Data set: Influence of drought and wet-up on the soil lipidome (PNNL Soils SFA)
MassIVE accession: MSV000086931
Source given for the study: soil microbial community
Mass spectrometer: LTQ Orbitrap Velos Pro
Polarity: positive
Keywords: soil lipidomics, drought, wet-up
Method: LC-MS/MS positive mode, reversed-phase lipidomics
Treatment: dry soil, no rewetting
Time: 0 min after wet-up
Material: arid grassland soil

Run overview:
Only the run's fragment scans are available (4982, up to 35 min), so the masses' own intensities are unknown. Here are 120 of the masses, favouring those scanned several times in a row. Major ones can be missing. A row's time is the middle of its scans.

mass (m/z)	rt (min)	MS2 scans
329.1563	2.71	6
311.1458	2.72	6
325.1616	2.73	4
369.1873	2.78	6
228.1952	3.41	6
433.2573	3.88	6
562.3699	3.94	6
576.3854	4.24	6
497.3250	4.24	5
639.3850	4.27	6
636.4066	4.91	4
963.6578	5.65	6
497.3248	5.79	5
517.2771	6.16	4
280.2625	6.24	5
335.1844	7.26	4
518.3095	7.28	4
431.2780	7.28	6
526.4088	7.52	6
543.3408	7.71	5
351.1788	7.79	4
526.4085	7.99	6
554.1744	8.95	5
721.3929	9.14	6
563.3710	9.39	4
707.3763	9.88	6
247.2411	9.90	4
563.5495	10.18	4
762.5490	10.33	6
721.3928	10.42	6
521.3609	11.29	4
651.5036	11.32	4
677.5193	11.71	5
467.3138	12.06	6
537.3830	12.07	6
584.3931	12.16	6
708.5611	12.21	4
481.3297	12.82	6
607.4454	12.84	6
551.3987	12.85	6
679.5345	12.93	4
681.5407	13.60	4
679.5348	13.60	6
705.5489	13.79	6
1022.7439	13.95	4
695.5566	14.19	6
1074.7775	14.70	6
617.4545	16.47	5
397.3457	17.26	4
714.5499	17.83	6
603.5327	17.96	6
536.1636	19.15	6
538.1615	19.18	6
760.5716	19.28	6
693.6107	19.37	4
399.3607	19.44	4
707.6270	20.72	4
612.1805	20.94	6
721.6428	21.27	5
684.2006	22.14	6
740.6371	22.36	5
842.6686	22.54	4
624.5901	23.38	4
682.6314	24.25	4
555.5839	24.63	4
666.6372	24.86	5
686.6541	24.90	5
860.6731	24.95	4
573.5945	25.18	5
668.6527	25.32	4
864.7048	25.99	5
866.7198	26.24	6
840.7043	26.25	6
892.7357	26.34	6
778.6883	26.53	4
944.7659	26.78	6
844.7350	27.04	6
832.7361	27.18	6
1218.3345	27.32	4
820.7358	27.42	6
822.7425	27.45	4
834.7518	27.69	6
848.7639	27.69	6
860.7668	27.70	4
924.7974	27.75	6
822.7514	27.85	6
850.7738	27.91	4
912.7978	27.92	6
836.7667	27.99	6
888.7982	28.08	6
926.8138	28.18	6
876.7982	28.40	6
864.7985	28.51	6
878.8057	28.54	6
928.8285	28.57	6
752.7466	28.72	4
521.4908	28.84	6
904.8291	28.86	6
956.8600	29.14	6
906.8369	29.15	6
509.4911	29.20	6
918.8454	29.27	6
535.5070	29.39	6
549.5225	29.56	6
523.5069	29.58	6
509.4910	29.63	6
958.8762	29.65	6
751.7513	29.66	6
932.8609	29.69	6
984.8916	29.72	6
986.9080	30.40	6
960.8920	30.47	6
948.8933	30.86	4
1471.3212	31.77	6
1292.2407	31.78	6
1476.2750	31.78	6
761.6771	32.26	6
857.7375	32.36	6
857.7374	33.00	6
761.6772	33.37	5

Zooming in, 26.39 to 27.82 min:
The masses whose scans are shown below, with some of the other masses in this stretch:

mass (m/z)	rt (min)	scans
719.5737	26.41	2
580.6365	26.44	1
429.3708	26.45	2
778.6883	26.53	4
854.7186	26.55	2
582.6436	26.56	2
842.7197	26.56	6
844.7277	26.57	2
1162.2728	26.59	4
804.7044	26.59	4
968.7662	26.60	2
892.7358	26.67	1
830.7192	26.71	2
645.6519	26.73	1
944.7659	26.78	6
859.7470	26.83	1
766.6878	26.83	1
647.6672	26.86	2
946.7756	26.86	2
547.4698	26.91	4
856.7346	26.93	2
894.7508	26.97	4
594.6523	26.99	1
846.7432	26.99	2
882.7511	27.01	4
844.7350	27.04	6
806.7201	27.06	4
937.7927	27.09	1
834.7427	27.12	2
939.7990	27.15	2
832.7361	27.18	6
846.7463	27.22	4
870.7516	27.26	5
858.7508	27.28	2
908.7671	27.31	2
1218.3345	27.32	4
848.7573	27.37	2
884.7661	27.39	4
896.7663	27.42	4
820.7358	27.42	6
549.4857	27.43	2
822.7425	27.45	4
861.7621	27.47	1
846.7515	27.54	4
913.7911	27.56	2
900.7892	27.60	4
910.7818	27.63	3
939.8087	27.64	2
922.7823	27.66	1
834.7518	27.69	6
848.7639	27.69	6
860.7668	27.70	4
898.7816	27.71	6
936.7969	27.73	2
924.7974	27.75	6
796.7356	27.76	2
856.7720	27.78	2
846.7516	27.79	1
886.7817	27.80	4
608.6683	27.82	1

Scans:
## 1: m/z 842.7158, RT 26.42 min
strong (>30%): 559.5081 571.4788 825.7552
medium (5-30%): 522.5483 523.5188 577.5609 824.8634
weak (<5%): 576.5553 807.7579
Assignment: Best ion formula, uncertain: C53H96NO6+. This scan alone may not settle the call.
Annotated peaks: 559.5081 C37H67O3+

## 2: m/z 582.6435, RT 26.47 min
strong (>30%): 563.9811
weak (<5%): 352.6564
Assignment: Reads as inorganic or metal-containing ion.

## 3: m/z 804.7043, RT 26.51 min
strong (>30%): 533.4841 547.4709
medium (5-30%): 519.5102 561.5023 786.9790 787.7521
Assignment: Composition C50H94NO6+; not identified further. This scan alone may not settle the call.

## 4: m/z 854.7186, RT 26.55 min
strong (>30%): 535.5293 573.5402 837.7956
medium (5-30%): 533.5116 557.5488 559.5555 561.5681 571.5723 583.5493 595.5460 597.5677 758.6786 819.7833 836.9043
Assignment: Best ion formula, uncertain: C54H96NO6+.

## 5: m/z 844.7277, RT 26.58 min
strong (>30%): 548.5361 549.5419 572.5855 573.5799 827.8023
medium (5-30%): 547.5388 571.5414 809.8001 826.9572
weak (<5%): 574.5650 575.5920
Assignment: Composition C53H96NO6+; not identified further. What was isolated is the M+2 isotope of that ion.

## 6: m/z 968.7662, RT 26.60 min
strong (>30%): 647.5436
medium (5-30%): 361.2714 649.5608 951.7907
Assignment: Best ion formula, uncertain: C63H102NO6+.
Annotated peaks: 361.2714 C23H37O3+ | 647.5436 C40H73NO5+•

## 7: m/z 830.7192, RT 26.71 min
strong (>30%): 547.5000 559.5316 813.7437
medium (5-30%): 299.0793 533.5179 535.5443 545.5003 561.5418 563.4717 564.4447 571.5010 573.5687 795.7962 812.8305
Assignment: Best ion formula, uncertain: C52H96NO6+.

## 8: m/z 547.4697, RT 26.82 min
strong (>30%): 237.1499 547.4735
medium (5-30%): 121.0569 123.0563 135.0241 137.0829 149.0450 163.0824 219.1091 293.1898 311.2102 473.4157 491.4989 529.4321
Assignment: Composition C35H63O4+; not identified further. This scan alone may not settle the call.

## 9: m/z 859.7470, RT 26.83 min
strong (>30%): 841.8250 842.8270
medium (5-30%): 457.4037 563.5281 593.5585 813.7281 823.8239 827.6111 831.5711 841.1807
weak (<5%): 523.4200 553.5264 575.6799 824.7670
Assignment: Best ion formula, uncertain: C53H99N2O6+. This ion alone may not settle the call.

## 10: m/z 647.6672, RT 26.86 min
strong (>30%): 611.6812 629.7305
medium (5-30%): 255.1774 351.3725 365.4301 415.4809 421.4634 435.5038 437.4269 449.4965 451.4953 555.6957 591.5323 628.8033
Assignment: Best ion formula, uncertain: C44H87O2+. This scan alone may not settle the call. Some main peaks are unassigned, so the spectrum may be mixed.

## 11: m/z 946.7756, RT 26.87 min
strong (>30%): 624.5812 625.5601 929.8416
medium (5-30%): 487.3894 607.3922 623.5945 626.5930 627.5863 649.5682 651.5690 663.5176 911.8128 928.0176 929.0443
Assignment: Best ion formula, uncertain: C61H102NO6+. What was isolated is the M+2 isotope of that ion.

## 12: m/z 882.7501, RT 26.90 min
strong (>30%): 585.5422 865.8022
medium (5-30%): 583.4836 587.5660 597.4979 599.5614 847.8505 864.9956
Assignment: Best ion formula, uncertain: C56H100NO6+. Some main peaks are unassigned, so the spectrum may be mixed.

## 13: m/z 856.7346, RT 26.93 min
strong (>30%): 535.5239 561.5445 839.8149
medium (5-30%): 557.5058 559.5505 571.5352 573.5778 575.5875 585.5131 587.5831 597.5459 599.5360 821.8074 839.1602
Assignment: Best ion formula, uncertain: C54H98NO6+.

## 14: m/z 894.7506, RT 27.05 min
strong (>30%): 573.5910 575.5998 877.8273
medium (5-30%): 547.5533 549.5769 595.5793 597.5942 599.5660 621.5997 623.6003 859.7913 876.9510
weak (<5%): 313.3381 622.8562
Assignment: Best ion formula, uncertain: C57H100NO6+.

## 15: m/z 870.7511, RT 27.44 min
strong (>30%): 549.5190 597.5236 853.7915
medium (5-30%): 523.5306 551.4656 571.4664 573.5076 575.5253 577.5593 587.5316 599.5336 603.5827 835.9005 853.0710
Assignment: Best ion formula, uncertain: C55H100NO6+.

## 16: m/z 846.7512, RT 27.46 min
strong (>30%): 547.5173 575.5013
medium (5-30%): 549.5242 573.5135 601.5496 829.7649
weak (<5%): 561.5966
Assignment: Ion C53H100NO6+, likely [M+NH4]+ of C53H96O6; structure open.

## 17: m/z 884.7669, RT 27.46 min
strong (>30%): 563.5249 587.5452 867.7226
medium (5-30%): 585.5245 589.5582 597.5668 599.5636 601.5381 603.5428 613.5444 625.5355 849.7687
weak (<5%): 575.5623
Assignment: Best ion formula, uncertain: C56H102NO6+.
Annotated peaks: 585.5245 C39H69O3+ | 589.5582 C42H71N+• | 599.5636 C40H73NO2+• | 601.5381 C36H73O6+ | 625.5355 C38H73O6+

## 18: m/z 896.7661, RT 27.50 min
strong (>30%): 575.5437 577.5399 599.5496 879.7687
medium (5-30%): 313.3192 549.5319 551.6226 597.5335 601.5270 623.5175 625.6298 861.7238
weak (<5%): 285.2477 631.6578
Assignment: Composition C57H102NO6+; not identified further.

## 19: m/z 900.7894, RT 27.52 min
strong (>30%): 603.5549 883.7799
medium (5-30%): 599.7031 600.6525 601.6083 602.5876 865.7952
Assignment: Composition C57H104NO6+; not identified further. What was isolated is the M+2 isotope of that ion.

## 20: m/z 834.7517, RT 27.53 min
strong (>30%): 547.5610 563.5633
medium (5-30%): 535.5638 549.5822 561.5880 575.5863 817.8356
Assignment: Best ion formula, uncertain: C52H100NO6+.

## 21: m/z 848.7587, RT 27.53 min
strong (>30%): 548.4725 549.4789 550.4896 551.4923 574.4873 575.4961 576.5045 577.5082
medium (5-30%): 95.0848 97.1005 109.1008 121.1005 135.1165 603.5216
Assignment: Best ion formula, uncertain: C53H100NO6+. What was isolated is the M+2 isotope of that ion.

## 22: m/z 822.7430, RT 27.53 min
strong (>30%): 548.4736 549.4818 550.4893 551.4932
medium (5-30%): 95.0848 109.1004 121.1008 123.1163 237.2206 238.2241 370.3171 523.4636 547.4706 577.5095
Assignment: Best ion formula, uncertain: C51H98NO6+. What was isolated is the M+2 isotope of that ion.

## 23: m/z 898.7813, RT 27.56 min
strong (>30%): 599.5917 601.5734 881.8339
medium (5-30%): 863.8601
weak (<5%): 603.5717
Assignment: Best ion formula, uncertain: C57H104NO6+. This scan alone may not settle the call.

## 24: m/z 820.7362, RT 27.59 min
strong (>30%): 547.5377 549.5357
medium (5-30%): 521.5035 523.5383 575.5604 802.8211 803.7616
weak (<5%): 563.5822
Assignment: Best ion formula, uncertain: C51H98NO6+. This scan alone may not settle the call.

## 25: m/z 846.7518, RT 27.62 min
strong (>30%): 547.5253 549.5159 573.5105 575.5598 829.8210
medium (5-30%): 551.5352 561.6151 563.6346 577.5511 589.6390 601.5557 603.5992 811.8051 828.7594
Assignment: Best ion formula, uncertain: C53H100NO6+.
Annotated peaks: 573.5105 C37H67NO3+• | 577.5511 C38H73O3+ | 601.5557 C40H73O3+

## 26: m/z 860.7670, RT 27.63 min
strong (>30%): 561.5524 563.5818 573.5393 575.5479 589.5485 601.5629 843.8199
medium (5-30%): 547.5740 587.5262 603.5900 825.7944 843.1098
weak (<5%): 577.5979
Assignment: Best ion formula, uncertain: C54H102NO6+. This scan alone may not settle the call.

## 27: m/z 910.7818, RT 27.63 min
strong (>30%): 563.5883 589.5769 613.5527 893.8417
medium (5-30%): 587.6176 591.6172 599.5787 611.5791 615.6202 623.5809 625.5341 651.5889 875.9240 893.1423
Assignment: Best ion formula, uncertain: C58H104NO6+.

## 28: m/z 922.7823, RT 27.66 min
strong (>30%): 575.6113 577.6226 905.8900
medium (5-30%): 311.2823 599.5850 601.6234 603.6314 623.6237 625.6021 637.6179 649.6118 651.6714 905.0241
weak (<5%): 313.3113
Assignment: Best ion formula, uncertain: C59H104NO6+.

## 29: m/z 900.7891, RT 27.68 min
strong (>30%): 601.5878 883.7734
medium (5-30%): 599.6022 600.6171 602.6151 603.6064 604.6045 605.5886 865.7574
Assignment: Best ion formula, uncertain: C57H104NO6+. What was isolated is the M+2 isotope of that ion.

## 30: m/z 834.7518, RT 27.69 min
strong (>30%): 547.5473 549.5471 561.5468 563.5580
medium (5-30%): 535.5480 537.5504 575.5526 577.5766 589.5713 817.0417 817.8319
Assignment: Best ion formula, uncertain: C52H100NO6+. This scan alone may not settle the call.

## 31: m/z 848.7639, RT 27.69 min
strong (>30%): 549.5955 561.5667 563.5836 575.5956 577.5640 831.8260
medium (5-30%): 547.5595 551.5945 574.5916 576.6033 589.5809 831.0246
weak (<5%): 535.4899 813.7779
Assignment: Best ion formula, uncertain: C53H102NO6+. This scan alone may not settle the call.

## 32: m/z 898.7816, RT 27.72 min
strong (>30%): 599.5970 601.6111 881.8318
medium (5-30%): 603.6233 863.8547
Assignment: Best ion formula, uncertain: C57H104NO6+. This scan alone may not settle the call.

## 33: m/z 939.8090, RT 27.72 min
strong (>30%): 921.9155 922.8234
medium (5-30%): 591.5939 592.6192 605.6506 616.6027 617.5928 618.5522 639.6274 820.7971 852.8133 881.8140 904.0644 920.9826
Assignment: Best ion formula, uncertain: C59H107N2O6+. This ion alone may not settle the call.

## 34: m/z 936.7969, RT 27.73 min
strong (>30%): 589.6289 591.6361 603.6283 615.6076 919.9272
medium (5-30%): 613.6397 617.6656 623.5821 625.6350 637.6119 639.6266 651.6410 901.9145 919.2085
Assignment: Best ion formula, uncertain: C60H106NO6+.

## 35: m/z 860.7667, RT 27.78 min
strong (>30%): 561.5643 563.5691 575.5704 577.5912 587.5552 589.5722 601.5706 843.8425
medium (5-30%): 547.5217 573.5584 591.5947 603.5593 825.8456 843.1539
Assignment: Best ion formula, uncertain: C54H102NO6+.

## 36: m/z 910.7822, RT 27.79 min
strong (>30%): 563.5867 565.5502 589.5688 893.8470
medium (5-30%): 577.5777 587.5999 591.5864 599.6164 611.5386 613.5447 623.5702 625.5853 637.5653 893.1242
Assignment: Best ion formula, uncertain: C58H104NO6+.

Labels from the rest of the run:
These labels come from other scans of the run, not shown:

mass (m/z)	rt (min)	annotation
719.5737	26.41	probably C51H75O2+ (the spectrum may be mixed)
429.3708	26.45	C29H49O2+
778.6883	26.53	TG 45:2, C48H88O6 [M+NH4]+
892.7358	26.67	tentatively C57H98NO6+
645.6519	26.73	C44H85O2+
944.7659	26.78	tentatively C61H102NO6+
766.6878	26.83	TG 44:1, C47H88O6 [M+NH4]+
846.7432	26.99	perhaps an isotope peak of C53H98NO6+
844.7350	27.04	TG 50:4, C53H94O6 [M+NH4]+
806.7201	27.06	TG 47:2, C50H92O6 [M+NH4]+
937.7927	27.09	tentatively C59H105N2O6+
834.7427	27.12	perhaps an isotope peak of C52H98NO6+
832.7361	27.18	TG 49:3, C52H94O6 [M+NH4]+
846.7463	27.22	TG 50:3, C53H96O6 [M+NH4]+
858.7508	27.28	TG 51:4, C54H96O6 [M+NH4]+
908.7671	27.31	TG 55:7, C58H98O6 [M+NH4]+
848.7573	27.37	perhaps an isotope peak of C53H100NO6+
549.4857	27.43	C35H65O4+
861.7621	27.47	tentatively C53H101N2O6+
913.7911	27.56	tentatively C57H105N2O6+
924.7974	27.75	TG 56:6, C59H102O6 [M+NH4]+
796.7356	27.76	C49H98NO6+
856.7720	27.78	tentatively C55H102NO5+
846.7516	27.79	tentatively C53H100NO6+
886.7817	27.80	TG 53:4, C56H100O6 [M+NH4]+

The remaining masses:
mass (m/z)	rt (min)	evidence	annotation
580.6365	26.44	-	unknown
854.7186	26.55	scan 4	tentatively C54H96NO6+
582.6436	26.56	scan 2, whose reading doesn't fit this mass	unknown
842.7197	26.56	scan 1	tentatively C53H96NO6+
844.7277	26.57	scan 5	perhaps an isotope peak of C53H96NO6+
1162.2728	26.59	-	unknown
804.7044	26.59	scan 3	probably C50H94NO6+
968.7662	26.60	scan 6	tentatively C63H102NO6+
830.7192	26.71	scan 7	tentatively C52H96NO6+
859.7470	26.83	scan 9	tentatively C53H99N2O6+
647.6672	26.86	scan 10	tentatively C44H87O2+ (the spectrum may be mixed)
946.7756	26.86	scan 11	perhaps an isotope peak of C61H102NO6+
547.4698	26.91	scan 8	probably C35H63O4+
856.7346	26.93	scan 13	tentatively C54H98NO6+
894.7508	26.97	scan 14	tentatively C57H100NO6+
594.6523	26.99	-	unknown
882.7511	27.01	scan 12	tentatively C56H100NO6+ (the spectrum may be mixed)
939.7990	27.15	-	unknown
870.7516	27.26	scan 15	tentatively C55H100NO6+
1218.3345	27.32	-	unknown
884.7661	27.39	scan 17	tentatively C56H102NO6+
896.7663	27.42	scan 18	probably C57H102NO6+
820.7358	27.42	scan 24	tentatively C51H98NO6+
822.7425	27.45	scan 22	perhaps an isotope peak of C51H98NO6+
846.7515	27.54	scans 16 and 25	probably C53H96O6 [M+NH4]+
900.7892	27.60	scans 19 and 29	perhaps an isotope peak of C57H104NO6+
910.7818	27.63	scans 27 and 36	tentatively C58H104NO6+
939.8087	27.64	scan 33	tentatively C59H107N2O6+
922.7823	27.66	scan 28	tentatively C59H104NO6+
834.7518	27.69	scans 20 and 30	tentatively C52H100NO6+
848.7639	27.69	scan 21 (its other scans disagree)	perhaps an isotope peak of C53H100NO6+
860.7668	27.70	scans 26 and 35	tentatively C54H102NO6+
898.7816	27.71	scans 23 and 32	tentatively C57H104NO6+
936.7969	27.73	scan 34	tentatively C60H106NO6+
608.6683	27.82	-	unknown